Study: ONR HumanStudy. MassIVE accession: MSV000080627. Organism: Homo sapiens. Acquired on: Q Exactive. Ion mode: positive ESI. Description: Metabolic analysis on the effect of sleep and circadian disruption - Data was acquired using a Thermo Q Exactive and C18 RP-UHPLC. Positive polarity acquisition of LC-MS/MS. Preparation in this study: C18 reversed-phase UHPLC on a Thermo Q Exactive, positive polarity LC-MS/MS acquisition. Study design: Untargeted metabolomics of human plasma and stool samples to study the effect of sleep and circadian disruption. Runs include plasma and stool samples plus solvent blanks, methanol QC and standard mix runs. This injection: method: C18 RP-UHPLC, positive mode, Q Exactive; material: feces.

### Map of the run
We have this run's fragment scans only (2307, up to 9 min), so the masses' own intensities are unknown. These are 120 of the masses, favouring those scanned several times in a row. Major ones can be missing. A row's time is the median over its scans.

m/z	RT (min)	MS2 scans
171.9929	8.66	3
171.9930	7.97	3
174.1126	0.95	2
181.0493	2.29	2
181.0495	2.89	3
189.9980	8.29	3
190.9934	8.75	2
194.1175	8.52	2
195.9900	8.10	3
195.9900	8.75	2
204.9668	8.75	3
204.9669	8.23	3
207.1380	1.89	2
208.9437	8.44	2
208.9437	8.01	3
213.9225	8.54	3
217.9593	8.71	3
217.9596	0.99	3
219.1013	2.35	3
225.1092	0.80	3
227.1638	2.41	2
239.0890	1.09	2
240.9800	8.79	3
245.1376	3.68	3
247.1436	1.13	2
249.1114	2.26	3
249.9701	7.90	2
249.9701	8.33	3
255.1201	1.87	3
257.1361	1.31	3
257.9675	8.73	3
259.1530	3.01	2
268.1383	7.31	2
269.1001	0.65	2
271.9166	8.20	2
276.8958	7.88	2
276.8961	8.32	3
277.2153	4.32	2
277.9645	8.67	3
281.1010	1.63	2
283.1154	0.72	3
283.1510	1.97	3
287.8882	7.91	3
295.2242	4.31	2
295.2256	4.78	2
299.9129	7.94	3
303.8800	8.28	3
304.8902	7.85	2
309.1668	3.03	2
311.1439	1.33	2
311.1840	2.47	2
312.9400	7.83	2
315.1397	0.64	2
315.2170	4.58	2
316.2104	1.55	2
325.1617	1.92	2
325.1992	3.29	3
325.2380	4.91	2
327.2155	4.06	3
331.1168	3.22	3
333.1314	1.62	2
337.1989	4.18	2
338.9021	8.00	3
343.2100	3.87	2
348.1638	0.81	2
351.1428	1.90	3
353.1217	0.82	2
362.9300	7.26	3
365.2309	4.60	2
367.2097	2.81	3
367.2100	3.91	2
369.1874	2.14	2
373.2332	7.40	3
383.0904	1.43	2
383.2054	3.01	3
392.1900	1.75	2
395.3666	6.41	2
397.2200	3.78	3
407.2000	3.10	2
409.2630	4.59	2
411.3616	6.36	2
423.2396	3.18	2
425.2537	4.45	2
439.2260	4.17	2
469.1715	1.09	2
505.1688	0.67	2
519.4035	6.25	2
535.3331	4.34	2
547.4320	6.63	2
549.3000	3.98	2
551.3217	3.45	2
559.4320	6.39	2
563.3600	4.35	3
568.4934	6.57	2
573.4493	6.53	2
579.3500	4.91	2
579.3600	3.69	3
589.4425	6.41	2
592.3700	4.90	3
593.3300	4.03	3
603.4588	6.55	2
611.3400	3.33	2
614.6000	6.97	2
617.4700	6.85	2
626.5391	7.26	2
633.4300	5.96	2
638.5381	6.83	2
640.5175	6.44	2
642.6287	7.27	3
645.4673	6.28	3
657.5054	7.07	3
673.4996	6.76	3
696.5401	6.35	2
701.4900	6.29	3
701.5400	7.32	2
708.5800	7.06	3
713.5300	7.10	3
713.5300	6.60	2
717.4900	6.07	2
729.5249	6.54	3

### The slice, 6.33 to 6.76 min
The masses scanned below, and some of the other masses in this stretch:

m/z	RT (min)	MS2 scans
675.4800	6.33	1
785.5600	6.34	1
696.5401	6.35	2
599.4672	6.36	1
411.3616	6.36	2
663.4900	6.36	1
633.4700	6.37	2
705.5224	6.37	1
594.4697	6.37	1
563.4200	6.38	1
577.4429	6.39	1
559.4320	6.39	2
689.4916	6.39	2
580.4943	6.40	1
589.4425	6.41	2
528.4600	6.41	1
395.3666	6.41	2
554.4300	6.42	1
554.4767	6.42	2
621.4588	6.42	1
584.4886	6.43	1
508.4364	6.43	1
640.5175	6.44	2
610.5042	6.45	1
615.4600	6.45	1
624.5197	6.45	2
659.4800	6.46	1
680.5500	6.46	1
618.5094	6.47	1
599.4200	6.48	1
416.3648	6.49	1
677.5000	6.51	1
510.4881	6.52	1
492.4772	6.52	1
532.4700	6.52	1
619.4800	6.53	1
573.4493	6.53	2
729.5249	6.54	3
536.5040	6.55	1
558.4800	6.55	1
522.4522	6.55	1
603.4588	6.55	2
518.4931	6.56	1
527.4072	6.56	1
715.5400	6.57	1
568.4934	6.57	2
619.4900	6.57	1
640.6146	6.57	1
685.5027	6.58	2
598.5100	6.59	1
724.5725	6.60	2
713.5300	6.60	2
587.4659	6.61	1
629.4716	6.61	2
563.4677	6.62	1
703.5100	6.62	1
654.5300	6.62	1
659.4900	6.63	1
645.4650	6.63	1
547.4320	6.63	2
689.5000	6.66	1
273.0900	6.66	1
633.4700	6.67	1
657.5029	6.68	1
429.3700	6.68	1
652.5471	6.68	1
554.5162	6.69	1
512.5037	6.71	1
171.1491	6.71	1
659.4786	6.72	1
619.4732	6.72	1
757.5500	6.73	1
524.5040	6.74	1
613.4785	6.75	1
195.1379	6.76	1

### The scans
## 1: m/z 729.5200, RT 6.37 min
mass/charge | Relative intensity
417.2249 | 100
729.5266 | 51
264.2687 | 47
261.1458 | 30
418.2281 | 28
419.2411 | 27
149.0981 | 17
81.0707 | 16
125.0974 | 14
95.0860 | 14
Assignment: By mass alone: 95.0860 C7H11+, 81.0707 C6H9+. No formula scored well. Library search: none.

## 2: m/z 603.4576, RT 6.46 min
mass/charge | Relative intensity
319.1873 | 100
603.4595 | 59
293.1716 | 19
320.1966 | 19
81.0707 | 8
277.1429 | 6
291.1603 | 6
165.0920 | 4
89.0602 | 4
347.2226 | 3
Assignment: By mass alone: 81.0707 C6H9+. Tentative formulas, best first: C32H63N2O8+ 0.12. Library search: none.

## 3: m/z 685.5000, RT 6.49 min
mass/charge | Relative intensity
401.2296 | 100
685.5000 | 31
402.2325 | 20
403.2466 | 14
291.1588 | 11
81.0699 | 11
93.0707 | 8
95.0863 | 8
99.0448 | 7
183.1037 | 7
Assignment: By mass alone: 99.0448 C5H7O2+, 95.0863 C7H11+, 93.0707 C7H9+, 81.0699 C6H9+. No formula scored well. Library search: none.

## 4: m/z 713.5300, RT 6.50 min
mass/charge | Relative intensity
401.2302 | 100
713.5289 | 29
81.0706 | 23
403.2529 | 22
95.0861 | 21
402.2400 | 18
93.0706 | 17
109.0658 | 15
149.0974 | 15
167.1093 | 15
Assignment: By mass alone: 109.0658 C7H9O+, 95.0861 C7H11+, 93.0706 C7H9+, 81.0706 C6H9+. No formula scored well. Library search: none.

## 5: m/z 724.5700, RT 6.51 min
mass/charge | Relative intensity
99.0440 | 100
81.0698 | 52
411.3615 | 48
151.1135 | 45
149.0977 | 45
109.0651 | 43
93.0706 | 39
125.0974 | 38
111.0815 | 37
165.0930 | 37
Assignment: By mass alone: 111.0815 C7H11O+, 93.0706 C7H9+, 81.0698 C6H9+. No formula scored well. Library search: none.

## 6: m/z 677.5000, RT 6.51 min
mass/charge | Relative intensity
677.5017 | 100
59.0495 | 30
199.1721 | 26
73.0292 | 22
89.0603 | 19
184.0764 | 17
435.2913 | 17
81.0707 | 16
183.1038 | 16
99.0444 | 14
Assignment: By mass alone: 89.0603 C4H9O2+, 81.0707 C6H9+, 73.0292 C3H5O2+, 59.0495 C3H7O+. Possible markers: 89.0603 (polyethylene glycol unit). No formula scored well. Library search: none.

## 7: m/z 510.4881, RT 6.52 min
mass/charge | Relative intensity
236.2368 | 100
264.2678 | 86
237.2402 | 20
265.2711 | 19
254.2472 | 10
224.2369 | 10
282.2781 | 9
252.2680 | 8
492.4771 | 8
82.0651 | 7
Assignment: Level 3: Cer 32:1;O2 | C32H63NO3 | [M+H]+.
Assigned peaks:
  82.0651 C5H8N+
  224.2369 C15H30N+
  236.2368 C16H30N+
  252.2680 C17H34N+
  254.2472 C16H32NO+
  264.2678 C18H34N+
  282.2781 C18H36NO+
  492.4771 C32H62NO2+

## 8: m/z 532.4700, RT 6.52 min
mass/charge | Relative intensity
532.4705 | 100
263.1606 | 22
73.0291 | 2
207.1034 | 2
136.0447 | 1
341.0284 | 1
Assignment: Appears at about the same time as scan 7, and together they fit one molecule, C32H63NO3, as [M+H]+ there and [M+Na]+ here. A weak lead: Cer 32:1;O2, C32H63NO3, [M+Na]+. This ion alone may not settle the call. (p = 0.57).
Assigned peaks:
  73.0291 C3H5O2+
  263.1606 C14H24NaO3+
  532.4705 C32H63NNaO3+ precursor

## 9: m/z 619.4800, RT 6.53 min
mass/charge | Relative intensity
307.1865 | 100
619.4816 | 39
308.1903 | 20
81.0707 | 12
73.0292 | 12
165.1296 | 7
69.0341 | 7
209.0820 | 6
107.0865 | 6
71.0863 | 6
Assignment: By mass alone: 107.0865 C8H11+, 81.0707 C6H9+, 73.0292 C3H5O2+, 71.0863 C5H11+. No formula scored well. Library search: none.

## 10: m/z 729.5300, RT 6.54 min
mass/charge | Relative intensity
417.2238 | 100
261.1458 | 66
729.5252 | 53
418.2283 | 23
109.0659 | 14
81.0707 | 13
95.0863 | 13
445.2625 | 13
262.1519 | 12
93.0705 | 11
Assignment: By mass alone: 109.0659 C7H9O+, 95.0863 C7H11+, 93.0705 C7H9+, 81.0707 C6H9+. No formula scored well. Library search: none.

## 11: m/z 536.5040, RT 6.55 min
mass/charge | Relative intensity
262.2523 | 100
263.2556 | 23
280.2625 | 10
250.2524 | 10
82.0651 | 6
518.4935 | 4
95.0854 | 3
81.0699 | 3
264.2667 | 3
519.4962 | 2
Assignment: A weak lead: Cer 34:2;O2, C34H65NO3, [M+H]+. (p = 0.54).
Assigned peaks:
  82.0651 C5H8N+
  250.2524 C17H32N+
  262.2523 C18H32N+
  280.2625 C18H34NO+
  518.4935 C34H64NO2+

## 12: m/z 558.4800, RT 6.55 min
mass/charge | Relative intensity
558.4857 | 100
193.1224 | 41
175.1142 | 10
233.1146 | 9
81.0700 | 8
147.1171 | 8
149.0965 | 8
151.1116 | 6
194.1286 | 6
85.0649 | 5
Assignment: Probably Cer 34:2;O2, C34H65NO3, as [M+Na]+. This ion alone may not settle the call. (p = 0.89).
Assigned peaks:
  81.0700 C6H9+
  85.0649 C5H9O+
  147.1171 C11H15+
  151.1116 C10H15O+
  193.1224 C12H17O2+
  233.1146 C12H18NaO3+
  558.4857 C34H65NNaO3+ precursor

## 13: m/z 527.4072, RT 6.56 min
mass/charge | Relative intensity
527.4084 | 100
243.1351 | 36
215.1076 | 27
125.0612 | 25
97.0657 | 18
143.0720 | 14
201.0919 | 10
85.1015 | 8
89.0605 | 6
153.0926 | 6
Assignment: By mass alone: 97.0657 C6H9O+, 89.0605 C4H9O2+, 85.1015 C6H13+. Possible markers: 89.0605 (polyethylene glycol unit). No formula scored well. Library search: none.

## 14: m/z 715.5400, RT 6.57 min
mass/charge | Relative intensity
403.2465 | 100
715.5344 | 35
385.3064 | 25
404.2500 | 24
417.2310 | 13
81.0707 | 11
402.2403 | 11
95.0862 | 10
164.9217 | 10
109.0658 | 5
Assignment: By mass alone: 109.0658 C7H9O+, 95.0862 C7H11+, 81.0707 C6H9+. No formula scored well. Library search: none.

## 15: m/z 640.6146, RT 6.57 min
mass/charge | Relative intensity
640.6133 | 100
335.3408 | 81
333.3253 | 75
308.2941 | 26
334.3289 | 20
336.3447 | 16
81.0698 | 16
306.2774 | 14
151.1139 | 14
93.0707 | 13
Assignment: By mass alone: 93.0707 C7H9+, 81.0698 C6H9+. No formula scored well. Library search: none.

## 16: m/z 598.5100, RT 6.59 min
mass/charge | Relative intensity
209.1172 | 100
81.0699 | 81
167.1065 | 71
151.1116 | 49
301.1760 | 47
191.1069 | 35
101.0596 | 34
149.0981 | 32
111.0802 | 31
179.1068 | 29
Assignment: By mass alone: 81.0699 C6H9+. No formula scored well. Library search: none.

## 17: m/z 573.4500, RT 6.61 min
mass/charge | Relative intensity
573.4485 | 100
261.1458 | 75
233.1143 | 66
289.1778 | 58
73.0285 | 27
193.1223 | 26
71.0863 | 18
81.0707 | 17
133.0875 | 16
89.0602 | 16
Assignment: Best ion formula, uncertain: C36H61O5+. (p = 0.55).
Assigned peaks:
  71.0863 C5H11+
  73.0285 C3H5O2+
  81.0707 C6H9+
  193.1223 C12H17O2+
  289.1778 C18H25O3+
  573.4485 C36H61O5+ precursor

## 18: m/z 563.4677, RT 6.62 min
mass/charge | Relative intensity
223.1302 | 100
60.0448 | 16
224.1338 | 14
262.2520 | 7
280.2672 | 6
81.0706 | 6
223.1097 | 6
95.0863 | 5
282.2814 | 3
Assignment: By mass alone: 81.0706 C6H9+, 60.0448 C2H6NO+. No formula scored well. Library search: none.

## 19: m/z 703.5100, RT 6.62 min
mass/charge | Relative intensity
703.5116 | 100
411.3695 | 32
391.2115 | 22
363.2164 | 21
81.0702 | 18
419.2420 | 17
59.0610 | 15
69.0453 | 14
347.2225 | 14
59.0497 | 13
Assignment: By mass alone: 81.0702 C6H9+, 69.0453 C3H5N2+, 59.0610 C2H7N2+, 59.0497 C3H7O+. No formula scored well. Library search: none.

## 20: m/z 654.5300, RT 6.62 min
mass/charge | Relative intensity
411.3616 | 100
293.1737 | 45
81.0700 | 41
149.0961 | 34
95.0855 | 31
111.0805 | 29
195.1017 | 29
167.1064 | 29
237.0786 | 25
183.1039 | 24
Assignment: Best ion formula, uncertain: C38H72NO7+. (p = 0.81).
Assigned peaks:
  81.0700 C6H9+
  95.0855 C7H11+
  111.0805 C7H11O+
  167.1064 C10H15O2+
  195.1017 C11H15O3+
  293.1737 C17H25O4+

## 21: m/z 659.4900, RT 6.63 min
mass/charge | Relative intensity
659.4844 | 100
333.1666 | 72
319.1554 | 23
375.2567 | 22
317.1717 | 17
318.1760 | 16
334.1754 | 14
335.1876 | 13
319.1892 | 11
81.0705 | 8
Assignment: Likely formula C38H68O7 ([M+Na]+, ion C38H68NaO7+). This ion alone may not settle the call. (p = 0.72).
Assigned peaks:
  81.0705 C6H9+
  317.1717 C17H26NaO4+
  319.1554 C18H23O5+
  333.1666 C17H26NaO5+
  335.1876 C19H27O5+
  659.4844 C38H68NaO7+ precursor

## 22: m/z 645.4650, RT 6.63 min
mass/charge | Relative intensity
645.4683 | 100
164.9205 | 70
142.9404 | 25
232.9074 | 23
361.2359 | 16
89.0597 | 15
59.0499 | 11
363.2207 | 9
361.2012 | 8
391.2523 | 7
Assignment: By mass alone: 89.0597 C4H9O2+, 59.0499 C3H7O+. Possible markers: 89.0597 (polyethylene glycol unit). No formula scored well. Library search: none.

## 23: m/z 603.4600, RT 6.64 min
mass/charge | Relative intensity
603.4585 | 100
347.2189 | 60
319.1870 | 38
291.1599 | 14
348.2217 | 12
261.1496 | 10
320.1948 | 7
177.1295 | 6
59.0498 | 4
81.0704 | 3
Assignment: By mass alone: 81.0704 C6H9+, 59.0498 C3H7O+. No formula scored well. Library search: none.

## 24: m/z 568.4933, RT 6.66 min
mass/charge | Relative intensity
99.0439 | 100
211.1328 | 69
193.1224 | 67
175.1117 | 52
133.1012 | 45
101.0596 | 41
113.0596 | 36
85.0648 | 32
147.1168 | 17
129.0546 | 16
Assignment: Tentative formulas, best first: C34H66NO5+ 0.66. Assuming C34H66NO5+: fragments: 211.1328 C12H19O3+, 193.1224 C12H17O2+, 175.1117 C12H15O+, 147.1168 C11H15+, 133.1012 C10H13+, 129.0546 C6H9O3+, 113.0596 C6H9O2+, 101.0596 C5H9O2+, 99.0439 C5H7O2+, 85.0648 C5H9O+. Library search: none.

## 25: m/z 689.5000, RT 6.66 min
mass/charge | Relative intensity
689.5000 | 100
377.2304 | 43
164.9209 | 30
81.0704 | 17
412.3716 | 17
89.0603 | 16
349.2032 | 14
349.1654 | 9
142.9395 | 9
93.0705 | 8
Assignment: By mass alone: 93.0705 C7H9+, 89.0603 C4H9O2+, 81.0704 C6H9+. Possible markers: 89.0603 (polyethylene glycol unit). No formula scored well. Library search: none.

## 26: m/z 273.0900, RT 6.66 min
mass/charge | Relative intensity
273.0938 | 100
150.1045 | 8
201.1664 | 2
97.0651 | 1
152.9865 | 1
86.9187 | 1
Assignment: Tentative formulas, best first: C11H17N2O4S+ 0.17. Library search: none.

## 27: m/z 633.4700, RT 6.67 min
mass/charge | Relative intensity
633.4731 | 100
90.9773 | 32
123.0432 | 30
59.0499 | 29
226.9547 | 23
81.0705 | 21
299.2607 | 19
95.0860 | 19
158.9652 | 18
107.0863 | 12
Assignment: By mass alone: 107.0863 C8H11+, 95.0860 C7H11+, 81.0705 C6H9+, 59.0499 C3H7O+. No formula scored well. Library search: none.

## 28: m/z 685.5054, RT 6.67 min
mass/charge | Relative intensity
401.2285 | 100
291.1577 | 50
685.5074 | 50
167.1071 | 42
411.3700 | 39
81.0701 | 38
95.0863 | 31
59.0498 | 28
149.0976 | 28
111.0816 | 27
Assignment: By mass alone: 111.0816 C7H11O+, 95.0863 C7H11+, 81.0701 C6H9+, 59.0498 C3H7O+. No formula scored well. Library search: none.

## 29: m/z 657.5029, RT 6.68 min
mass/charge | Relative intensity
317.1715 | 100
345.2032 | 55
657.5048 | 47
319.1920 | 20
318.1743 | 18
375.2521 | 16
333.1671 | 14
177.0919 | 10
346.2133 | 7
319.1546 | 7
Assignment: Tentative formulas, best first: C36H69N2O8+ 0.38. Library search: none.

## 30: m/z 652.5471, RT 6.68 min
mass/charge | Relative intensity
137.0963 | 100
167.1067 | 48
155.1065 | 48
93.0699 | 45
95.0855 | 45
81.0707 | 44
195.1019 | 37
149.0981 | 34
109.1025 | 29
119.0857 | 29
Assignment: By mass alone: 119.0857 C9H11+, 95.0855 C7H11+, 93.0699 C7H9+, 81.0707 C6H9+. No formula scored well. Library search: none.

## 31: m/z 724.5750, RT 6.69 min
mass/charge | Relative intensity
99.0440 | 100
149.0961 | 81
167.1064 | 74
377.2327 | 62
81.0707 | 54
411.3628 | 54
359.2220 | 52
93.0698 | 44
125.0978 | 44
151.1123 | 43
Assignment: By mass alone: 93.0698 C7H9+, 81.0707 C6H9+. No formula scored well. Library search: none.

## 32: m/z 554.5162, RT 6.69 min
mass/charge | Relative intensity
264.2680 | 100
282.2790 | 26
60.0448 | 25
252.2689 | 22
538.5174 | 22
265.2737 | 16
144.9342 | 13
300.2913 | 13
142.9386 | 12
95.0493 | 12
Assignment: Probably Cer 34:1;O3, C34H67NO4, as [M+H]+. (p = 0.82).
Assigned peaks:
  60.0448 C2H6NO+
  95.0493 C6H7O+
  252.2689 C17H34N+
  264.2680 C18H34N+
  282.2790 C18H36NO+
  300.2913 C18H38NO2+

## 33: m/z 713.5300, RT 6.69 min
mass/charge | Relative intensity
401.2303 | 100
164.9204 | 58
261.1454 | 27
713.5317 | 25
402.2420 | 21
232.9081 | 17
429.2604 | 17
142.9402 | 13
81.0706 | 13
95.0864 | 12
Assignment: By mass alone: 95.0864 C7H11+, 81.0706 C6H9+. No formula scored well. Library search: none.

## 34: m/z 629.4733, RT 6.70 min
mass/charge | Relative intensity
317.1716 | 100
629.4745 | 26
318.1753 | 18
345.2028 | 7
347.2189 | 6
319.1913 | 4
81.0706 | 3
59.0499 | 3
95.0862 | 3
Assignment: Best ion formula, uncertain: C37H66NaO6+.
Assigned peaks:
  317.1716 C17H26NaO4+
  345.2028 C19H30NaO4+
  629.4745 C37H66NaO6+ precursor

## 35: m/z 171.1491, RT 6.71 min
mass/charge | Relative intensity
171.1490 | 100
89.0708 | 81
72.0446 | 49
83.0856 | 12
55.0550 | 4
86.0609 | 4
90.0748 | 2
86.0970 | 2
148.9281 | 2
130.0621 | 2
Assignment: Likely formula C9H18N2O ([M+H]+, ion C9H19N2O+). (p = 0.90).
Assigned peaks:
  55.0550 C4H7+
  72.0446 C3H6NO+
  83.0856 C6H11+
  86.0609 C4H8NO+
  89.0708 C3H9N2O+
  171.1490 C9H19N2O+ precursor
Candidates for C9H18N2O [M+H]+, with the chance of each:
  0.28 3-Cyclohexyl-1,1-dimethylurea, CN(C)C(=O)NC1CCCCC1
  0.72 something else

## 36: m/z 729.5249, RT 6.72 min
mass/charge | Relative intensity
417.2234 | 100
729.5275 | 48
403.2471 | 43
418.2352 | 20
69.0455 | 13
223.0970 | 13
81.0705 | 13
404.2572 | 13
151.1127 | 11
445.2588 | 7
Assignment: By mass alone: 151.1127 C10H15O+, 81.0705 C6H9+, 69.0455 C3H5N2+. No formula scored well. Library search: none.

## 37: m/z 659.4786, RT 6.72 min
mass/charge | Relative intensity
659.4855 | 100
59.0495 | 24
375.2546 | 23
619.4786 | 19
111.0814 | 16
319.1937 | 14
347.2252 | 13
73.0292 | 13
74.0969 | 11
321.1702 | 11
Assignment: By mass alone: 111.0814 C7H11O+, 74.0969 C4H12N+, 73.0292 C3H5O2+, 59.0495 C3H7O+. No formula scored well. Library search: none.

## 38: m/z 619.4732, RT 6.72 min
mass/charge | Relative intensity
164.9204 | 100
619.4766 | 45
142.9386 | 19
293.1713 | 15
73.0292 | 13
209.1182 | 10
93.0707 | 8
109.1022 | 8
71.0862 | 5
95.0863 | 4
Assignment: By mass alone: 109.1022 C8H13+, 93.0707 C7H9+, 73.0292 C3H5O2+. No formula scored well. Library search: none.

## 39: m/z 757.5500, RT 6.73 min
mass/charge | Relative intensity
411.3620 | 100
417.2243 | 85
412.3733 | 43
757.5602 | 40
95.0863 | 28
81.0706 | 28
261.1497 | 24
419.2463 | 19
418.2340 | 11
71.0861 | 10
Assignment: By mass alone: 95.0863 C7H11+, 81.0706 C6H9+, 71.0861 C5H11+. No formula scored well. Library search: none.

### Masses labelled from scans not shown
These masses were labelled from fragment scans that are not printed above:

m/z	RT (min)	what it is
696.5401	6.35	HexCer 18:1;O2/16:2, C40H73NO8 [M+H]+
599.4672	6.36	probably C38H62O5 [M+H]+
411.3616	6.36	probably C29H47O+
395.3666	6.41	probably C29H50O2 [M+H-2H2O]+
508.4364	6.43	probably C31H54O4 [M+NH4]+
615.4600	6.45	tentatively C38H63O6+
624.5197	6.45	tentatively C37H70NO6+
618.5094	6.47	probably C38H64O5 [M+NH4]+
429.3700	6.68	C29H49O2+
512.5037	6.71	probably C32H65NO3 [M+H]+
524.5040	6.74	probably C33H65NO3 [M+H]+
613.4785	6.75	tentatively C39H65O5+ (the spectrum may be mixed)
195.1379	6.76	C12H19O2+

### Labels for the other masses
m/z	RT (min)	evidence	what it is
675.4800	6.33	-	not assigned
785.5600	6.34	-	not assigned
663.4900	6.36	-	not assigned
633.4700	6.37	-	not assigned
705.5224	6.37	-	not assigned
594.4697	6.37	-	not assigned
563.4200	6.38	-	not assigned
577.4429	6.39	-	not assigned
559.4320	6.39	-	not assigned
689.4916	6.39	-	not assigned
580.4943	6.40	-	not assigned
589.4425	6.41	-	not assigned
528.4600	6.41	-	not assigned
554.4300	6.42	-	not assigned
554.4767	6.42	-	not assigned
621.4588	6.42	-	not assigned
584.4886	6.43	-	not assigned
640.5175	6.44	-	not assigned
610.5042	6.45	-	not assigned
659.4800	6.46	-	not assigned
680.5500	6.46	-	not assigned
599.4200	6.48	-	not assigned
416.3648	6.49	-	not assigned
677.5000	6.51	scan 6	not assigned
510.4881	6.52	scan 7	Cer 32:1;O2, C32H63NO3 [M+H]+
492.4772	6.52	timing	probably [M+H-H2O]+ of the molecule that gives 510.4881 (Cer 32:1;O2)
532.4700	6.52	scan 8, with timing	probably [M+Na]+ of the molecule that gives 510.4881 (Cer 32:1;O2)
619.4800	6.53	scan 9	not assigned
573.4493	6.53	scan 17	tentatively C36H61O5+
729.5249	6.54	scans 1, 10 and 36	not assigned
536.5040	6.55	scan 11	tentatively Cer 34:2;O2, C34H65NO3 [M+H]+
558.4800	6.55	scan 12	likely Cer 34:2;O2, C34H65NO3 [M+Na]+
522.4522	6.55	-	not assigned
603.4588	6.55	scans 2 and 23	not assigned
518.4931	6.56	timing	probably [M+H-H2O]+ of the molecule that gives 536.5040 (tentatively Cer 34:2;O2)
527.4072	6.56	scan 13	not assigned
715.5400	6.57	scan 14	not assigned
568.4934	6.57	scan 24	not assigned
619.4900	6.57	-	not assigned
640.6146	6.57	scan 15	not assigned
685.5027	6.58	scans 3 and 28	not assigned
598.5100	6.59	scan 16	not assigned
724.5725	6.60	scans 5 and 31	not assigned
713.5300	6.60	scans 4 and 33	not assigned
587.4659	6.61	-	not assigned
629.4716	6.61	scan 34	tentatively C37H66NaO6+
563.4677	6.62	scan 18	not assigned
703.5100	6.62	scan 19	not assigned
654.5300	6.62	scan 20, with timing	probably [M+NH4]+ of the molecule that gives 659.4900 (C38H68O7)
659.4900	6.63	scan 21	probably C38H68O7 [M+Na]+
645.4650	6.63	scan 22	not assigned
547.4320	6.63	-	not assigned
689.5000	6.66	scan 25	not assigned
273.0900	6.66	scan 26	not assigned
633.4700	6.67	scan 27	not assigned
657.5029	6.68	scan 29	not assigned
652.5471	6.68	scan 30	not assigned
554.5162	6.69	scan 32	likely Cer 34:1;O3, C34H67NO4 [M+H]+
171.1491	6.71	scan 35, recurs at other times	probably C9H18N2O [M+H]+ (perhaps background, or a peak's tail)
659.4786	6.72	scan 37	not assigned
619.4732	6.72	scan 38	not assigned
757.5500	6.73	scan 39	not assigned

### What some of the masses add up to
- At 6.52 min, 3 masses probably come from one molecule, Cer 32:1;O2 (C32H63NO3): 510.4881 [M+H]+, 532.4700 [M+Na]+ and 492.4772 [M+H-H2O]+.
- At 6.55 min, 2 masses probably come from one molecule, tentatively Cer 34:2;O2 (C34H65NO3): 536.5040 [M+H]+ and 518.4931 [M+H-H2O]+.
- At 6.63 min, 2 masses probably come from one molecule, C38H68O7: 659.4900 [M+Na]+ and 654.5300 [M+NH4]+.